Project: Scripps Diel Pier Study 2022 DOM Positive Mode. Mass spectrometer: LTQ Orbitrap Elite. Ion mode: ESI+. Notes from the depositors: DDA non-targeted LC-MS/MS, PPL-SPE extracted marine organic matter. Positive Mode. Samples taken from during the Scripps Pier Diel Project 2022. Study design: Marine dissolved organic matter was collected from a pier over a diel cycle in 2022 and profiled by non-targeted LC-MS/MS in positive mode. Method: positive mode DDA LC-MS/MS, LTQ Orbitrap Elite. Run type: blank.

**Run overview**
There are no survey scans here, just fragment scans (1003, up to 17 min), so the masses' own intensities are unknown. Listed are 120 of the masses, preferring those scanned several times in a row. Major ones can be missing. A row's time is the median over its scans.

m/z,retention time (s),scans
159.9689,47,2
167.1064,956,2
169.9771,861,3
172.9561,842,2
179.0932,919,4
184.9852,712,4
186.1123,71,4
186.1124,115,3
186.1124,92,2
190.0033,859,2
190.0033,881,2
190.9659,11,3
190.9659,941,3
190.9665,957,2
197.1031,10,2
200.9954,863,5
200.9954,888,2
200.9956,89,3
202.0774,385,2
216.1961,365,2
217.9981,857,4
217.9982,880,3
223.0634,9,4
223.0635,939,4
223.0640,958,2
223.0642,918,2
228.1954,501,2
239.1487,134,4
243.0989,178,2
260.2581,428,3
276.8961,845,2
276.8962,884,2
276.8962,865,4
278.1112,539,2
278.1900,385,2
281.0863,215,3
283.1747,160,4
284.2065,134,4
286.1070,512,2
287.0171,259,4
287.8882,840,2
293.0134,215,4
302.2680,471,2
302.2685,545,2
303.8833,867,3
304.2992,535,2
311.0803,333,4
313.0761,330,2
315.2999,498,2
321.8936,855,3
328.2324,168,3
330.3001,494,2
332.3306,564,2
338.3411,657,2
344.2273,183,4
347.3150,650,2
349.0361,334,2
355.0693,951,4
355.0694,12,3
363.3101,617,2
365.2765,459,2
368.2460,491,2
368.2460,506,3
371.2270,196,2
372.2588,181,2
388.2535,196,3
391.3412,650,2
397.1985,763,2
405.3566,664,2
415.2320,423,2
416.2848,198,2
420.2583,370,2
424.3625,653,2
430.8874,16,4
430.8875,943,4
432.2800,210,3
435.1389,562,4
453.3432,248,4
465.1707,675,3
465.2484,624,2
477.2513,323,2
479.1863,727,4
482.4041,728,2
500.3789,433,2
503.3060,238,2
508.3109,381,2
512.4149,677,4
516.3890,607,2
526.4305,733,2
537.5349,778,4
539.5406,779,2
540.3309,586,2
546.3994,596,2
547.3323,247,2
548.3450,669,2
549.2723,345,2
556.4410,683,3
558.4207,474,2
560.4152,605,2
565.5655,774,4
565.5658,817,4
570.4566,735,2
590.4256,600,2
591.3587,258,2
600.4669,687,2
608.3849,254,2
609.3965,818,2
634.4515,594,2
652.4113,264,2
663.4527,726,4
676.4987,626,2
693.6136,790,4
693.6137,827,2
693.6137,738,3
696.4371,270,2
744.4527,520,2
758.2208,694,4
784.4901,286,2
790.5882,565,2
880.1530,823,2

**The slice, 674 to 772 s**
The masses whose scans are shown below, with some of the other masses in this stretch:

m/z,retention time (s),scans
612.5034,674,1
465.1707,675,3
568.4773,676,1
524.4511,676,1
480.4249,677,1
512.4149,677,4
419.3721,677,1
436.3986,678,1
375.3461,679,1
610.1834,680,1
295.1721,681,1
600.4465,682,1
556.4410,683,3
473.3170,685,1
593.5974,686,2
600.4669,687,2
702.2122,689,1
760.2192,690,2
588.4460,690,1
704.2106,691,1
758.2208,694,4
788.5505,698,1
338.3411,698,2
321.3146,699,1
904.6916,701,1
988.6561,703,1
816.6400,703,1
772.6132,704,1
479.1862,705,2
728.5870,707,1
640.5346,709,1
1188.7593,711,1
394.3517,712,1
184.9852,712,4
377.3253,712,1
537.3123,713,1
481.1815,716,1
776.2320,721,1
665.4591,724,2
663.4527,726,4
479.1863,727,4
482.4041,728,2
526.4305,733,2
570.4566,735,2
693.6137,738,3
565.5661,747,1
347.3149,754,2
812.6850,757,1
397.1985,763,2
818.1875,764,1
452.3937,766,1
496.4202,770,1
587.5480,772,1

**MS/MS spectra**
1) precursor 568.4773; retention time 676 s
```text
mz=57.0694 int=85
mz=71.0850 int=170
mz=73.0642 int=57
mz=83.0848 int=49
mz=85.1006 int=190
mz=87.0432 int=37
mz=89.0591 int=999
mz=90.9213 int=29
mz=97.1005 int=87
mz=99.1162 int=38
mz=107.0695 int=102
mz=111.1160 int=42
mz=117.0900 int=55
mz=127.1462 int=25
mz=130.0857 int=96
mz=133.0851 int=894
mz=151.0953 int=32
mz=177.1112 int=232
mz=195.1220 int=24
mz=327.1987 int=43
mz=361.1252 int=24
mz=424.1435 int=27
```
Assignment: Tentatively CCCCCCCCCCCCCCCCOCCOCCOCCOCCOCCOCCOCCO or a related isomer (C30H62O8, [M+NH4]+). Estimated probability 0.67. Class: Organooxygen compounds.
Peak formulas, by exact mass: 57.0694: C4H9+; 71.0850: C5H11+; 73.0642: C4H9O+; 83.0848: C6H11+; 85.1006: C6H13+; 97.1005: C7H13+; 107.0695: C4H11O3+; 111.1160: C8H15+; 117.0900: C6H13O2+; 327.1987: C14H31O8+

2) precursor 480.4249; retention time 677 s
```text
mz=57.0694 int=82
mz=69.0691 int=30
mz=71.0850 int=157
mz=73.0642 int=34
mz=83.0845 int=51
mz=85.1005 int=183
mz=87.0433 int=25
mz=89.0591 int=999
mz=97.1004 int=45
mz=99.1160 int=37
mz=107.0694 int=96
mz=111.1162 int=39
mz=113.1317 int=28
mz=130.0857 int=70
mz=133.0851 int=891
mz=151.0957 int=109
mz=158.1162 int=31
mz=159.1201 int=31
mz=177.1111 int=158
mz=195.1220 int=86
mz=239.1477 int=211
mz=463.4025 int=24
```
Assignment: Ion C26H58NO6+, likely [M+NH4]+ of C26H54O6; structure open. Estimated probability 0.97. Class: Organooxygen compounds.
Peak formulas, by exact mass: 57.0694: C4H9+; 71.0850: C5H11+; 83.0845: C6H11+; 85.1005: C6H13+; 97.1004: C7H13+; 107.0694: C4H11O3+; 151.0957: C6H15O4+; 195.1220: C8H19O5+; 239.1477: C10H23O6+
Structure candidates for C26H54O6 [M+NH4]+, most likely first: 2-[2-[2-[2-(2-hexadecoxyethoxy)ethoxy]ethoxy]ethoxy]ethanol, CCCCCCCCCCCCCCCCOCCOCCOCCOCCOCCO 48%; other 52%

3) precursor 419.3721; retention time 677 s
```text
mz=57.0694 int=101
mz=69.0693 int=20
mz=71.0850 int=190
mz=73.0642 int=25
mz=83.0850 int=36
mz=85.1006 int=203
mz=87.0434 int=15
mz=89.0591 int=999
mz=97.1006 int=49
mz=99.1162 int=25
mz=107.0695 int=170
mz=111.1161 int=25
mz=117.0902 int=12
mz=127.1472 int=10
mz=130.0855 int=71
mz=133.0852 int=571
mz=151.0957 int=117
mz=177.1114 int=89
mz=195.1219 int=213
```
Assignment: Likely 2-[2-[2-(2-hexadecoxyethoxy)ethoxy]ethoxy]ethanol, CCCCCCCCCCCCCCCCOCCOCCOCCOCCO or a close isomer (C24H50O5, [M+H]+). Estimated probability 0.75. Class: Organooxygen compounds.
Peak formulas, by exact mass: 57.0694: C4H9+; 71.0850: C5H11+; 85.1006: C6H13+; 97.1006: C7H13+; 107.0695: C4H11O3+; 151.0957: C6H15O4+; 195.1219: C8H19O5+

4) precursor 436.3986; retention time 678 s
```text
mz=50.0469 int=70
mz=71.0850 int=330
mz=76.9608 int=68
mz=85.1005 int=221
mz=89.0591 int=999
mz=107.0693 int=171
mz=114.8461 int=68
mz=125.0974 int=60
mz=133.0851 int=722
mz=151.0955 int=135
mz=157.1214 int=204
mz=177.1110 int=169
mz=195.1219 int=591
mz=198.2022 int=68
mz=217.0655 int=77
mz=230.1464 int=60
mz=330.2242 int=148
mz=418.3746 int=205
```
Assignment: Appears at about the same time as scan 3, and together they fit one molecule, C24H50O5, as [M+H]+ there and [M+NH4]+ here. Tentatively 2-[2-[2-(2-hexadecoxyethoxy)ethoxy]ethoxy]ethanol, CCCCCCCCCCCCCCCCOCCOCCOCCOCCO or a related isomer (C24H50O5, [M+NH4]+). Estimated probability 0.64. Class: Organooxygen compounds.
Peak formulas, by exact mass: 71.0850: C5H11+; 85.1005: C6H13+; 107.0693: C4H11O3+; 151.0955: C6H15O4+; 157.1214: C9H17O2+; 195.1219: C8H19O5+

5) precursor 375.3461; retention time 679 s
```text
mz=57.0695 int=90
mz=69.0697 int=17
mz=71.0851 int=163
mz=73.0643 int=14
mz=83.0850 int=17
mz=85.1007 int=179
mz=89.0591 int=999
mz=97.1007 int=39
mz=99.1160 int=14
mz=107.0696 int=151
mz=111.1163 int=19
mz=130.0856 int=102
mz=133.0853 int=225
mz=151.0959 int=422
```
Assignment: Tentatively 2-[2-(2-hexadecoxyethoxy)ethoxy]ethanol, CCCCCCCCCCCCCCCCOCCOCCOCCO or a related isomer (C22H46O4, [M+H]+). Estimated probability 0.70. Class: Organooxygen compounds.
Peak formulas, by exact mass: 57.0695: C4H9+; 71.0851: C5H11+; 85.1007: C6H13+; 107.0696: C4H11O3+; 151.0959: C6H15O4+

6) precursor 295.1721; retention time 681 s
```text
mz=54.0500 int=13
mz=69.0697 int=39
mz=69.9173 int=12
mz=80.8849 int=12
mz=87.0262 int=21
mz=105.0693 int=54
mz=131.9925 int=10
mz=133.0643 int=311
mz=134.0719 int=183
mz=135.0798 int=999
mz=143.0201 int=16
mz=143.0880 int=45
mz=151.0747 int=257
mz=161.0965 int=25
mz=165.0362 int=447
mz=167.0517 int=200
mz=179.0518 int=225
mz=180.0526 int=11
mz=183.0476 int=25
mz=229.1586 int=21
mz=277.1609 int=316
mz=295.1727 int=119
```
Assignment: Ion formula probably C17H27O2S+. Estimated probability 0.79.
Peak formulas, by exact mass: 105.0693: C8H9+ loss of C9H18O2S; 133.0643: C9H9O+ loss of C8H18OS; 134.0719: C9H10O+•; 135.0798: C9H11O+ loss of C8H16OS; 143.0880: C8H15S+ loss of C9H12O2; 151.0747: C9H11O2+ loss of C8H16S; 165.0362: C9H9OS+ loss of C8H18O; 167.0517: C9H11OS+ loss of C8H16O; 179.0518: C10H11OS+ loss of C7H16O; 277.1609: C17H25OS+ loss of H2O; 295.1727: C17H27O2S+ (precursor)

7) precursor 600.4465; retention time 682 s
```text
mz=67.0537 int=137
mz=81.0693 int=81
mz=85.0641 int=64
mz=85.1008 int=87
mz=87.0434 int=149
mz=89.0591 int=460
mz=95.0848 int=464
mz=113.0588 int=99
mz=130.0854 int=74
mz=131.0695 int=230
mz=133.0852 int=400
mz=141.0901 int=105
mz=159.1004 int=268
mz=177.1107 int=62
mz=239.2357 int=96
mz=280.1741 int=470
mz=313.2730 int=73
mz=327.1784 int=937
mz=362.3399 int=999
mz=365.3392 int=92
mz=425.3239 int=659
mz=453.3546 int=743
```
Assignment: Ion formula probably C33H62NO8+. Estimated probability 0.68.
Peak formulas, by exact mass: 67.0537: C5H7+; 81.0693: C6H9+; 85.0641: C5H9O+; 85.1008: C6H13+; 87.0434: C4H7O2+; 95.0848: C7H11+; 113.0588: C6H9O2+; 130.0854: C6H12NO2+; 131.0695: C6H11O3+; 141.0901: C8H13O2+; 159.1004: C8H15O3+; 239.2357: C16H31O+; 280.1741: C12H26NO6+; 313.2730: C19H37O3+; 327.1784: C17H27O6+; 362.3399: C24H44NO+; 365.3392: C24H45O2+; 425.3239: C25H45O5+ loss of C8H17NO3; 453.3546: C27H49O5+ loss of C6H13NO3

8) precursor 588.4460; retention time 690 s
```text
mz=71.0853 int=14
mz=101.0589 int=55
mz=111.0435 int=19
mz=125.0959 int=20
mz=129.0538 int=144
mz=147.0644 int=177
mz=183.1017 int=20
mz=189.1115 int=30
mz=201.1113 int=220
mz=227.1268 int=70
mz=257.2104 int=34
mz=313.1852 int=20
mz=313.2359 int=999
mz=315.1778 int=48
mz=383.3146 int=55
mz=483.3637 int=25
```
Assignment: Ion C32H62NO8+, likely [M+NH4]+ of C32H58O8; structure open. Estimated probability 0.96.
Peak formulas, by exact mass: 101.0589: C5H9O2+; 129.0538: C6H9O3+; 147.0644: C6H11O4+; 201.1113: C10H17O4+; 227.1268: C12H19O4+; 313.2359: C18H33O4+; 315.1778: C16H27O6+; 383.3146: C23H43O4+

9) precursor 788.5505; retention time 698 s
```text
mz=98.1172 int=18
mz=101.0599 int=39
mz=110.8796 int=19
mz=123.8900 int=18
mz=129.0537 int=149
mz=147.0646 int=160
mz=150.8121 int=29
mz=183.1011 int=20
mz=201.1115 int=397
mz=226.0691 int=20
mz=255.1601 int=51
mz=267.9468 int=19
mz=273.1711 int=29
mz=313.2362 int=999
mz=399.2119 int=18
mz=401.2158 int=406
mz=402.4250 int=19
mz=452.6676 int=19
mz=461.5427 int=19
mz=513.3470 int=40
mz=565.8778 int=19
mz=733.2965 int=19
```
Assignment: Ion C42H78NO12+, likely [M+NH4]+ of C42H74O12; structure open. Estimated probability 0.75.
Peak formulas, by exact mass: 129.0537: C6H9O3+; 147.0646: C6H11O4+; 201.1115: C10H17O4+; 313.2362: C18H33O4+; 401.2158: C20H33O8+

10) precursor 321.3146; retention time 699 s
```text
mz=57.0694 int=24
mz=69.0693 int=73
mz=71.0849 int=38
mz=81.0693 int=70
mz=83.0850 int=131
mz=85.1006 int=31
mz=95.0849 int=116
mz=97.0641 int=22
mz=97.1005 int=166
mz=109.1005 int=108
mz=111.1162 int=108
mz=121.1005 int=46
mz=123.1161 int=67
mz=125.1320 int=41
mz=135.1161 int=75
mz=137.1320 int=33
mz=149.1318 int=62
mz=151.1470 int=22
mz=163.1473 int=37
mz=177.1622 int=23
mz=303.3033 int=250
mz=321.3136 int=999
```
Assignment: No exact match. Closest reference: FA 18:1 ([M+H-H2O]+ 265.2526), shifted by +56.0626 (+C4H8). Ion formula C22H41O+. Most simply C4H8 more (longer chain), position undetermined.
Peak formulas, by exact mass: 57.0694: C4H9+; 69.0693: C5H9+; 71.0849: C5H11+; 81.0693: C6H9+; 83.0850: C6H11+; 85.1006: C6H13+; 95.0849: C7H11+; 97.0641: C6H9O+; 97.1005: C7H13+; 109.1005: C8H13+; 111.1162: C8H15+; 121.1005: C9H13+; 123.1161: C9H15+ loss of C13H26O; 125.1320: C9H17+ loss of C13H24O; 135.1161: C10H15+ loss of C12H26O; 137.1320: C10H17+ loss of C12H24O; 149.1318: C11H17+ loss of C11H24O; 151.1470: C11H19+ loss of C11H22O; 163.1473: C12H19+ loss of C10H22O; 177.1622: C13H21+ loss of C9H20O; 303.3033: C22H39+ loss of H2O; 321.3136: C22H41O+ (precursor)

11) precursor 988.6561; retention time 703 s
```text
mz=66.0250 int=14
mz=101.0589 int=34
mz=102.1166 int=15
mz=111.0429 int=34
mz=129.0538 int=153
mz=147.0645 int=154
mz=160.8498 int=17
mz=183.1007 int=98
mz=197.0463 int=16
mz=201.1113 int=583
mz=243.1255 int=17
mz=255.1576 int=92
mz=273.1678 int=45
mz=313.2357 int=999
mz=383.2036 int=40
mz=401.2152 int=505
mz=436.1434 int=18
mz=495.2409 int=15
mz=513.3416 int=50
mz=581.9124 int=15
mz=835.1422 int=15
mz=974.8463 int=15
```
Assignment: Ion formula probably C52H94NO16+. Estimated probability 0.64.
Peak formulas, by exact mass: 129.0538: C6H9O3+; 147.0645: C6H11O4+; 183.1007: C10H15O3+; 201.1113: C10H17O4+; 255.1576: C14H23O4+; 273.1678: C14H25O5+; 313.2357: C18H33O4+; 383.2036: C20H31O7+; 401.2152: C20H33O8+

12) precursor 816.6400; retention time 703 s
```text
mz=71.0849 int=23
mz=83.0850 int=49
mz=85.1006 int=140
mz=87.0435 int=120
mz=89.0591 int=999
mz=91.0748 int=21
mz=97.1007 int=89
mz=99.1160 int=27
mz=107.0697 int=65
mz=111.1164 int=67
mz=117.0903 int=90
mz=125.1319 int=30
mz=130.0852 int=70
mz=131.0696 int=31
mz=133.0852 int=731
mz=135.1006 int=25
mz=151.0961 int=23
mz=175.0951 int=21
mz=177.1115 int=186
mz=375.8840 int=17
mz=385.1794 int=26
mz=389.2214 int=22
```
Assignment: Ion C42H90NO13+, likely [M+NH4]+ of C42H86O13; structure open. Estimated probability 0.93. Class: Organooxygen compounds.
Peak formulas, by exact mass: 83.0850: C6H11+; 85.1006: C6H13+; 87.0435: C4H7O2+; 89.0591: C4H9O2+; 97.1007: C7H13+; 107.0697: C4H11O3+; 111.1164: C8H15+; 117.0903: C6H13O2+; 177.1115: C8H17O4+
Structure candidates for C42H86O13 [M+NH4]+, most likely first: CCCCCCCCCCCCCCCCCCOCCOCCOCCOCCOCCOCCOCCOCCOCCOCCOCCOCCO 49%; other 51%

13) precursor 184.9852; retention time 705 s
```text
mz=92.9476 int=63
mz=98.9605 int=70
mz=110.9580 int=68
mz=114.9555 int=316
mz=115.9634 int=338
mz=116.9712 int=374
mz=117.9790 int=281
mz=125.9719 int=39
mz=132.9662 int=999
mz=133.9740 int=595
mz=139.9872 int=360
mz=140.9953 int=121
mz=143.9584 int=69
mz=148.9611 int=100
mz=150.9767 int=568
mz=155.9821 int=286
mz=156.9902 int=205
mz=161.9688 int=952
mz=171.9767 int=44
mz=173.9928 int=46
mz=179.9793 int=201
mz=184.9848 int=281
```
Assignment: Reads as inorganic or metal-containing ion. Estimated probability 0.80.

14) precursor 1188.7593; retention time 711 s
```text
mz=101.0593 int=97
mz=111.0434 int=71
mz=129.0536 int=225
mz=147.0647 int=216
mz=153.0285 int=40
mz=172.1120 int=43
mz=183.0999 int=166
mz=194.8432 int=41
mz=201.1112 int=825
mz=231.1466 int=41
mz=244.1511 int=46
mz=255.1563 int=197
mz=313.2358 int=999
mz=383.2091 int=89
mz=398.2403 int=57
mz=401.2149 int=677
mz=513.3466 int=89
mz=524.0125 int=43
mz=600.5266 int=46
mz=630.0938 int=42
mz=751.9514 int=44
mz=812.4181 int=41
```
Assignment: Low-mass fragments fit 147.0647 C6H11O4+, 129.0536 C6H9O3+, 111.0434 C6H7O2+, 101.0593 C5H9O2+. No confident formula. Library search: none.

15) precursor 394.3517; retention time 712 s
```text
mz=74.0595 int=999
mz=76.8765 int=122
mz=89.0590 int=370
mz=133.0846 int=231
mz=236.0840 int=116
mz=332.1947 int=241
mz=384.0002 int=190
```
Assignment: Composition C21H48NO5+; not identified further. Another ion of the same compound would help confirm this. Estimated probability 0.96.

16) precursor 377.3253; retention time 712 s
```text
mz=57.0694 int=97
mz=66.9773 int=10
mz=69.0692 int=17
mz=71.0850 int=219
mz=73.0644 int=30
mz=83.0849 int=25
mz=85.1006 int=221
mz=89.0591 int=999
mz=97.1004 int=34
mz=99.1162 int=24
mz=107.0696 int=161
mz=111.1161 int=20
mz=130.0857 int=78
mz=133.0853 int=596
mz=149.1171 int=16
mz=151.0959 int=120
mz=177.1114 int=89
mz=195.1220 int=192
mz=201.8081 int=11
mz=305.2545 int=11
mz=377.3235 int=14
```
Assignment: Tentatively 2-[2-[2-(2-tridecoxyethoxy)ethoxy]ethoxy]ethanol, CCCCCCCCCCCCCOCCOCCOCCOCCO or a related isomer (C21H44O5, [M+H]+). Estimated probability 0.58. Class: Organooxygen compounds.
Peak formulas, by exact mass: 57.0694: C4H9+; 71.0850: C5H11+; 85.1006: C6H13+; 107.0696: C4H11O3+; 151.0959: C6H15O4+; 195.1220: C8H19O5+ loss of C13H26; 377.3235: C21H45O5+ (precursor)

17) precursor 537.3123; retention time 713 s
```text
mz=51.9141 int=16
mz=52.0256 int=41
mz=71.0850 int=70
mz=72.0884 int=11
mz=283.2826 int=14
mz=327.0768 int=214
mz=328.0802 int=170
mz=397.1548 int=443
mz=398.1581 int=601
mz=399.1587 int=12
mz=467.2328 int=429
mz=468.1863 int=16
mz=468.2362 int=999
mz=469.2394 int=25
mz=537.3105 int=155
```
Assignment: Ion formula probably C33H46O4P+. Much of the strong signal is not assigned to this ion.

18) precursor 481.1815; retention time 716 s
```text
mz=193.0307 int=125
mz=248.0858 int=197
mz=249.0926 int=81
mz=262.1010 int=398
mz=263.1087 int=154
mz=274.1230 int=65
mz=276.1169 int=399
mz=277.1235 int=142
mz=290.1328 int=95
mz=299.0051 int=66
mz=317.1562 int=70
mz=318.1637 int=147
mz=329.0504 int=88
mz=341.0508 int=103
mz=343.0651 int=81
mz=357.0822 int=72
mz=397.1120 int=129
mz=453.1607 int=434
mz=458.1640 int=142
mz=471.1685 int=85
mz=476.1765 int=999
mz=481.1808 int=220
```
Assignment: Reads as metal adduct ion. Estimated probability 0.51.

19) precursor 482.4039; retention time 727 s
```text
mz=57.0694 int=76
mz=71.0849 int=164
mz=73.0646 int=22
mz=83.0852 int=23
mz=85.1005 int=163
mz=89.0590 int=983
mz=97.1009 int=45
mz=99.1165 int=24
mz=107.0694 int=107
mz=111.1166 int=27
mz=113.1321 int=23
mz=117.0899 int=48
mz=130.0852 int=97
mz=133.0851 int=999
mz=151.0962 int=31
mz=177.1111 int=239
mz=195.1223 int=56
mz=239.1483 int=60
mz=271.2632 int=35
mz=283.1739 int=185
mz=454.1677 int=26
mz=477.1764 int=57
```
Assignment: Ion C25H56NO7+, likely [M+NH4]+ of C25H52O7; structure open. Estimated probability 0.86. Class: Organooxygen compounds.
Peak formulas, by exact mass: 57.0694: C4H9+; 71.0849: C5H11+; 85.1005: C6H13+; 97.1009: C7H13+; 107.0694: C4H11O3+; 117.0899: C6H13O2+; 195.1223: C8H19O5+; 239.1483: C10H23O6+; 283.1739: C12H27O7+ loss of C13H29N
Structure candidates for C25H52O7 [M+NH4]+, most likely first: CCCCCCCCCCCCCOCCOCCOCCOCCOCCOCCO 14%; CCCCCCCCCCCC(C)OCCOCCOCCOCCOCCOCCO (in silico) 8%; other 78%

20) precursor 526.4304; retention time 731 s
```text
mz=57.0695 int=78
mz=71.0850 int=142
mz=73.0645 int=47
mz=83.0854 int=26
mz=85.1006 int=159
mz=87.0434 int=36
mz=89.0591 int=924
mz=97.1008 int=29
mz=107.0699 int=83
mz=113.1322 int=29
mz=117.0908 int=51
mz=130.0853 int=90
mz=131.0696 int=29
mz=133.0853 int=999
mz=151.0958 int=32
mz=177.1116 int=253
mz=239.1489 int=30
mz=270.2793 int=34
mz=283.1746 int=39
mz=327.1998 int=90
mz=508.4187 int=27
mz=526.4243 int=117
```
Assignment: Tentatively CCCCCCCCCCCCCOCCOCCOCCOCCOCCOCCOCCO or a related isomer (C27H56O8, [M+NH4]+). Estimated probability 0.52.
Peak formulas, by exact mass: 57.0695: C4H9+; 71.0850: C5H11+; 73.0645: C4H9O+; 85.1006: C6H13+; 107.0699: C4H11O3+; 117.0908: C6H13O2+; 327.1998: C14H31O8+ loss of C13H29N; 526.4243: C27H60NO8+ (precursor)
Structure candidates for C27H56O8 [M+NH4]+, most likely first: CCCCCCCCCCCCCOCCOCCOCCOCCOCCOCCOCCO 39%; CC(C)CCCCCCCCCCOCCOCCOCCOCCOCCOCCOCCO 4%; other 57%

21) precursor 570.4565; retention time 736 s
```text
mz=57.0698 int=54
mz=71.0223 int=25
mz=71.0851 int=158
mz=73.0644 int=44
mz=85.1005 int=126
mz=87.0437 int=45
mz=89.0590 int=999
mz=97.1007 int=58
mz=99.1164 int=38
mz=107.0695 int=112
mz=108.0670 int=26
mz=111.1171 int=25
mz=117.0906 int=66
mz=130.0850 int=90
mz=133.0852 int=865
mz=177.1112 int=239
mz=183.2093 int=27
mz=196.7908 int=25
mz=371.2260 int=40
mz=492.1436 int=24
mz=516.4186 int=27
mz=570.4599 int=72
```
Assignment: Tentatively CCCCCCCCCCCCCOCCOCCOCCOCCOCCOCCOCCOCCO or a related isomer (C29H60O9, [M+NH4]+). Estimated probability 0.52. Class: Organooxygen compounds.
Peak formulas, by exact mass: 57.0698: C4H9+; 71.0851: C5H11+; 73.0644: C4H9O+; 85.1005: C6H13+; 87.0437: C4H7O2+; 89.0590: C4H9O2+; 97.1007: C7H13+; 107.0695: C4H11O3+; 117.0906: C6H13O2+; 177.1112: C8H17O4+; 371.2260: C16H35O9+ loss of C13H29N; 570.4599: C29H64NO9+ (precursor)
Structure candidates for C29H60O9 [M+NH4]+, most likely first: CCCCCCCCCCCCCOCCOCCOCCOCCOCCOCCOCCOCCO 23%; CC(C)CCCCCCCCCCOCCOCCOCCOCCOCCOCCOCCOCCO 10%; other 67%

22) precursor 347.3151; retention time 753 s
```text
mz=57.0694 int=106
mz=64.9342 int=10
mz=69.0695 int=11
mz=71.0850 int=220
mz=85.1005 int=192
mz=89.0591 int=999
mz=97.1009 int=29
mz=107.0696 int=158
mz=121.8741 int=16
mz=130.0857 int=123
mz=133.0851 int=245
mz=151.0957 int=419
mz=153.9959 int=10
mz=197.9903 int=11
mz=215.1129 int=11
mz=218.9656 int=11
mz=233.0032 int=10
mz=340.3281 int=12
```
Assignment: Likely 2-[2-(2-tetradecoxyethoxy)ethoxy]ethanol, CCCCCCCCCCCCCCOCCOCCOCCO or a close isomer (C20H42O4, [M+H]+). Estimated probability 0.71.
Peak formulas, by exact mass: 57.0694: C4H9+; 71.0850: C5H11+; 85.1005: C6H13+; 107.0696: C4H11O3+; 151.0957: C6H15O4+ loss of C14H28

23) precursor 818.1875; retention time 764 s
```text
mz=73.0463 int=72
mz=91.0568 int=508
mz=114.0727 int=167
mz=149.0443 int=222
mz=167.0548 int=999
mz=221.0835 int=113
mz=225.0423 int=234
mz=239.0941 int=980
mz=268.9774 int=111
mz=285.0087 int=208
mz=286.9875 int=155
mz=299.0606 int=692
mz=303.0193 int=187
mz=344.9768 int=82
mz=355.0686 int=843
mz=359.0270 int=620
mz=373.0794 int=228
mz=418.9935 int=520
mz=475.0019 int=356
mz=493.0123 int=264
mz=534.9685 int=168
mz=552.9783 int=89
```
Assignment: Reads as siloxane background ion. Estimated probability 0.95.

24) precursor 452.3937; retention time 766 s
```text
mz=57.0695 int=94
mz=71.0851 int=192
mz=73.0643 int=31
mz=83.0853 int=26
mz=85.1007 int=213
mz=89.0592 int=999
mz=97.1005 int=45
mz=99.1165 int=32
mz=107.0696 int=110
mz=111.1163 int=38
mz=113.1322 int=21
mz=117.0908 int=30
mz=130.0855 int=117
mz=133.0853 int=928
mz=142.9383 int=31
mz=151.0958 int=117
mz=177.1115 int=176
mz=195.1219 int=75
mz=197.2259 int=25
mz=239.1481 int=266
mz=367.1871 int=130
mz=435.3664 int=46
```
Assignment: Tentatively CCCCCCCCCCCCCCOCCOCCOCCOCCOCCO or a related isomer (C24H50O6, [M+NH4]+). Estimated probability 0.52. Class: Organooxygen compounds.
Peak formulas, by exact mass: 57.0695: C4H9+; 71.0851: C5H11+; 85.1007: C6H13+; 97.1005: C7H13+; 107.0696: C4H11O3+; 151.0958: C6H15O4+; 195.1219: C8H19O5+; 239.1481: C10H23O6+; 435.3664: C24H51O6+ loss of NH3
Structure candidates for C24H50O6 [M+NH4]+, most likely first: CCCCCCCCCCCCCCOCCOCCOCCOCCOCCO 42%; other 58%

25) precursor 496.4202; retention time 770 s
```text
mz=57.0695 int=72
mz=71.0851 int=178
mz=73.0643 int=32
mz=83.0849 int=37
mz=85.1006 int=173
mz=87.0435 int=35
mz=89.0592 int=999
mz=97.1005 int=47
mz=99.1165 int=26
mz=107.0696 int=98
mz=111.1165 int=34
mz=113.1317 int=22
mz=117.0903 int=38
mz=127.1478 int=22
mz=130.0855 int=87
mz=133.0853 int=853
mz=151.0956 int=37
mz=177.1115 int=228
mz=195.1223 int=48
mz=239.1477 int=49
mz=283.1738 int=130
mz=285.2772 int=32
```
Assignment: Tentatively 3,6,9,12,15,18-Hexaoxadotriacontan-1-ol, CCCCCCCCCCCCCCOCCOCCOCCOCCOCCOCCO or a related isomer (C26H54O7, [M+NH4]+). Estimated probability 0.52. Class: Organooxygen compounds.
Peak formulas, by exact mass: 57.0695: C4H9+; 71.0851: C5H11+; 85.1006: C6H13+; 97.1005: C7H13+; 107.0696: C4H11O3+; 195.1223: C8H19O5+; 239.1477: C10H23O6+; 283.1738: C12H27O7+
Structure candidates for C26H54O7 [M+NH4]+, most likely first: 3,6,9,12,15,18-Hexaoxadotriacontan-1-ol, CCCCCCCCCCCCCCOCCOCCOCCOCCOCCOCCO 40%; other 60%

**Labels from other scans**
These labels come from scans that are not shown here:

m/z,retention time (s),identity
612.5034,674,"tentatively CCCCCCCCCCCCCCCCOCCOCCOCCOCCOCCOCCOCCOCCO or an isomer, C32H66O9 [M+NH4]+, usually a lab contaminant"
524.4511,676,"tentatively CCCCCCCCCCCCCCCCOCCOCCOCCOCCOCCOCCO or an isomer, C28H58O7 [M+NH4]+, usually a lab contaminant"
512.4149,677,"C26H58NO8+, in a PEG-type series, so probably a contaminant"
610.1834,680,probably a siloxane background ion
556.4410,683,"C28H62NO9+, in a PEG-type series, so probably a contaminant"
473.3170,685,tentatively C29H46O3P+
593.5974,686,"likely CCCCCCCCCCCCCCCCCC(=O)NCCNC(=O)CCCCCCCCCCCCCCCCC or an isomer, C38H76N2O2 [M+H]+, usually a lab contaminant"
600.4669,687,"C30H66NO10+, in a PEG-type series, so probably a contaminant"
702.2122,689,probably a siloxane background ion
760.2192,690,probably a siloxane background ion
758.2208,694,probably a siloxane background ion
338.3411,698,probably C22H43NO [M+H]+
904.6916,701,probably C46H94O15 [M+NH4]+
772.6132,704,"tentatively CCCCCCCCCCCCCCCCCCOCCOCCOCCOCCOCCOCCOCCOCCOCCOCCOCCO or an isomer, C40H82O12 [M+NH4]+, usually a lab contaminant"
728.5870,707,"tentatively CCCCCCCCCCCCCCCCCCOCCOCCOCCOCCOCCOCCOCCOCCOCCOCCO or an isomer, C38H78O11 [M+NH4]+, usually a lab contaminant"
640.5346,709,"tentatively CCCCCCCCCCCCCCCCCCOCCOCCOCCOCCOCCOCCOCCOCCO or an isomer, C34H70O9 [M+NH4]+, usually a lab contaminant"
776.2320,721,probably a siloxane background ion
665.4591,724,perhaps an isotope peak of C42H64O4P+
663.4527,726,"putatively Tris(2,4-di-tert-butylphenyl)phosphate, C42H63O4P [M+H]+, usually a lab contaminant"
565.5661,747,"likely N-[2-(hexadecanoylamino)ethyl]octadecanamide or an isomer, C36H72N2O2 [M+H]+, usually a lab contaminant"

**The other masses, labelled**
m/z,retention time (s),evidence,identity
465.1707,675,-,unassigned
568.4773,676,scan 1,"tentatively CCCCCCCCCCCCCCCCOCCOCCOCCOCCOCCOCCOCCO or an isomer, C30H62O8 [M+NH4]+, usually a lab contaminant"
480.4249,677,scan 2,"probably C26H54O6 [M+NH4]+, in a PEG-type series, so probably a contaminant"
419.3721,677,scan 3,"likely 2-[2-[2-(2-hexadecoxyethoxy)ethoxy]ethoxy]ethanol or an isomer, C24H50O5 [M+H]+, usually a lab contaminant"
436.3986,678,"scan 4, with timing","probably [M+NH4]+ of the molecule that gives 419.3721 (C24H50O5), usually a lab contaminant"
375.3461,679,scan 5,"tentatively 2-[2-(2-hexadecoxyethoxy)ethoxy]ethanol or an isomer, C22H46O4 [M+H]+, usually a lab contaminant"
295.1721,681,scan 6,tentatively C17H27O2S+
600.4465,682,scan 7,tentatively C33H62NO8+
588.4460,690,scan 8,probably C32H58O8 [M+NH4]+
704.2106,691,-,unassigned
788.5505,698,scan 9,probably C42H74O12 [M+NH4]+
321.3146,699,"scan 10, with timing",probably [M+H-NH3]+ of the molecule that gives 338.3411 (C22H43NO)
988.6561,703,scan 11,tentatively C52H94NO16+
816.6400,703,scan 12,probably C42H86O13 [M+NH4]+
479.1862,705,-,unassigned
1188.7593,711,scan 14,unassigned
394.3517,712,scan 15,probably C21H48NO5+
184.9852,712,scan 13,probably an inorganic or metal-containing ion
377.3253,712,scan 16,"tentatively 2-[2-[2-(2-tridecoxyethoxy)ethoxy]ethoxy]ethanol or an isomer, C21H44O5 [M+H]+, usually a lab contaminant"
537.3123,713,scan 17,tentatively C33H46O4P+ (the spectrum may be mixed)
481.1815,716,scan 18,probably a metal adduct ion
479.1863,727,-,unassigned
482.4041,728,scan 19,probably C25H52O7 [M+NH4]+
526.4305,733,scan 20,"tentatively CCCCCCCCCCCCCOCCOCCOCCOCCOCCOCCOCCO or an isomer, C27H56O8 [M+NH4]+, usually a lab contaminant"
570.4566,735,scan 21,"tentatively CCCCCCCCCCCCCOCCOCCOCCOCCOCCOCCOCCOCCO or an isomer, C29H60O9 [M+NH4]+, usually a lab contaminant"
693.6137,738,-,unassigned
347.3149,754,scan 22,"likely 2-[2-(2-tetradecoxyethoxy)ethoxy]ethanol or an isomer, C20H42O4 [M+H]+, usually a lab contaminant"
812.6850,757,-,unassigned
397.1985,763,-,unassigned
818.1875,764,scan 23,probably a siloxane background ion
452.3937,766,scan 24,"tentatively CCCCCCCCCCCCCCOCCOCCOCCOCCOCCO or an isomer, C24H50O6 [M+NH4]+, usually a lab contaminant"
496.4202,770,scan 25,"tentatively 3,6,9,12,15,18-Hexaoxadotriacontan-1-ol or an isomer, C26H54O7 [M+NH4]+, usually a lab contaminant"
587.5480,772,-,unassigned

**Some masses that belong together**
- At 677 s, 2 masses probably come from one molecule, likely 2-[2-[2-(2-hexadecoxyethoxy)ethoxy]ethoxy]ethanol or an isomer (C24H50O5), usually a lab contaminant: 419.3721 [M+H]+ and 436.3986 [M+NH4]+.
- At 698 s, 2 masses probably come from one molecule, C22H43NO: 338.3411 [M+H]+ and 321.3146 [M+H-NH3]+.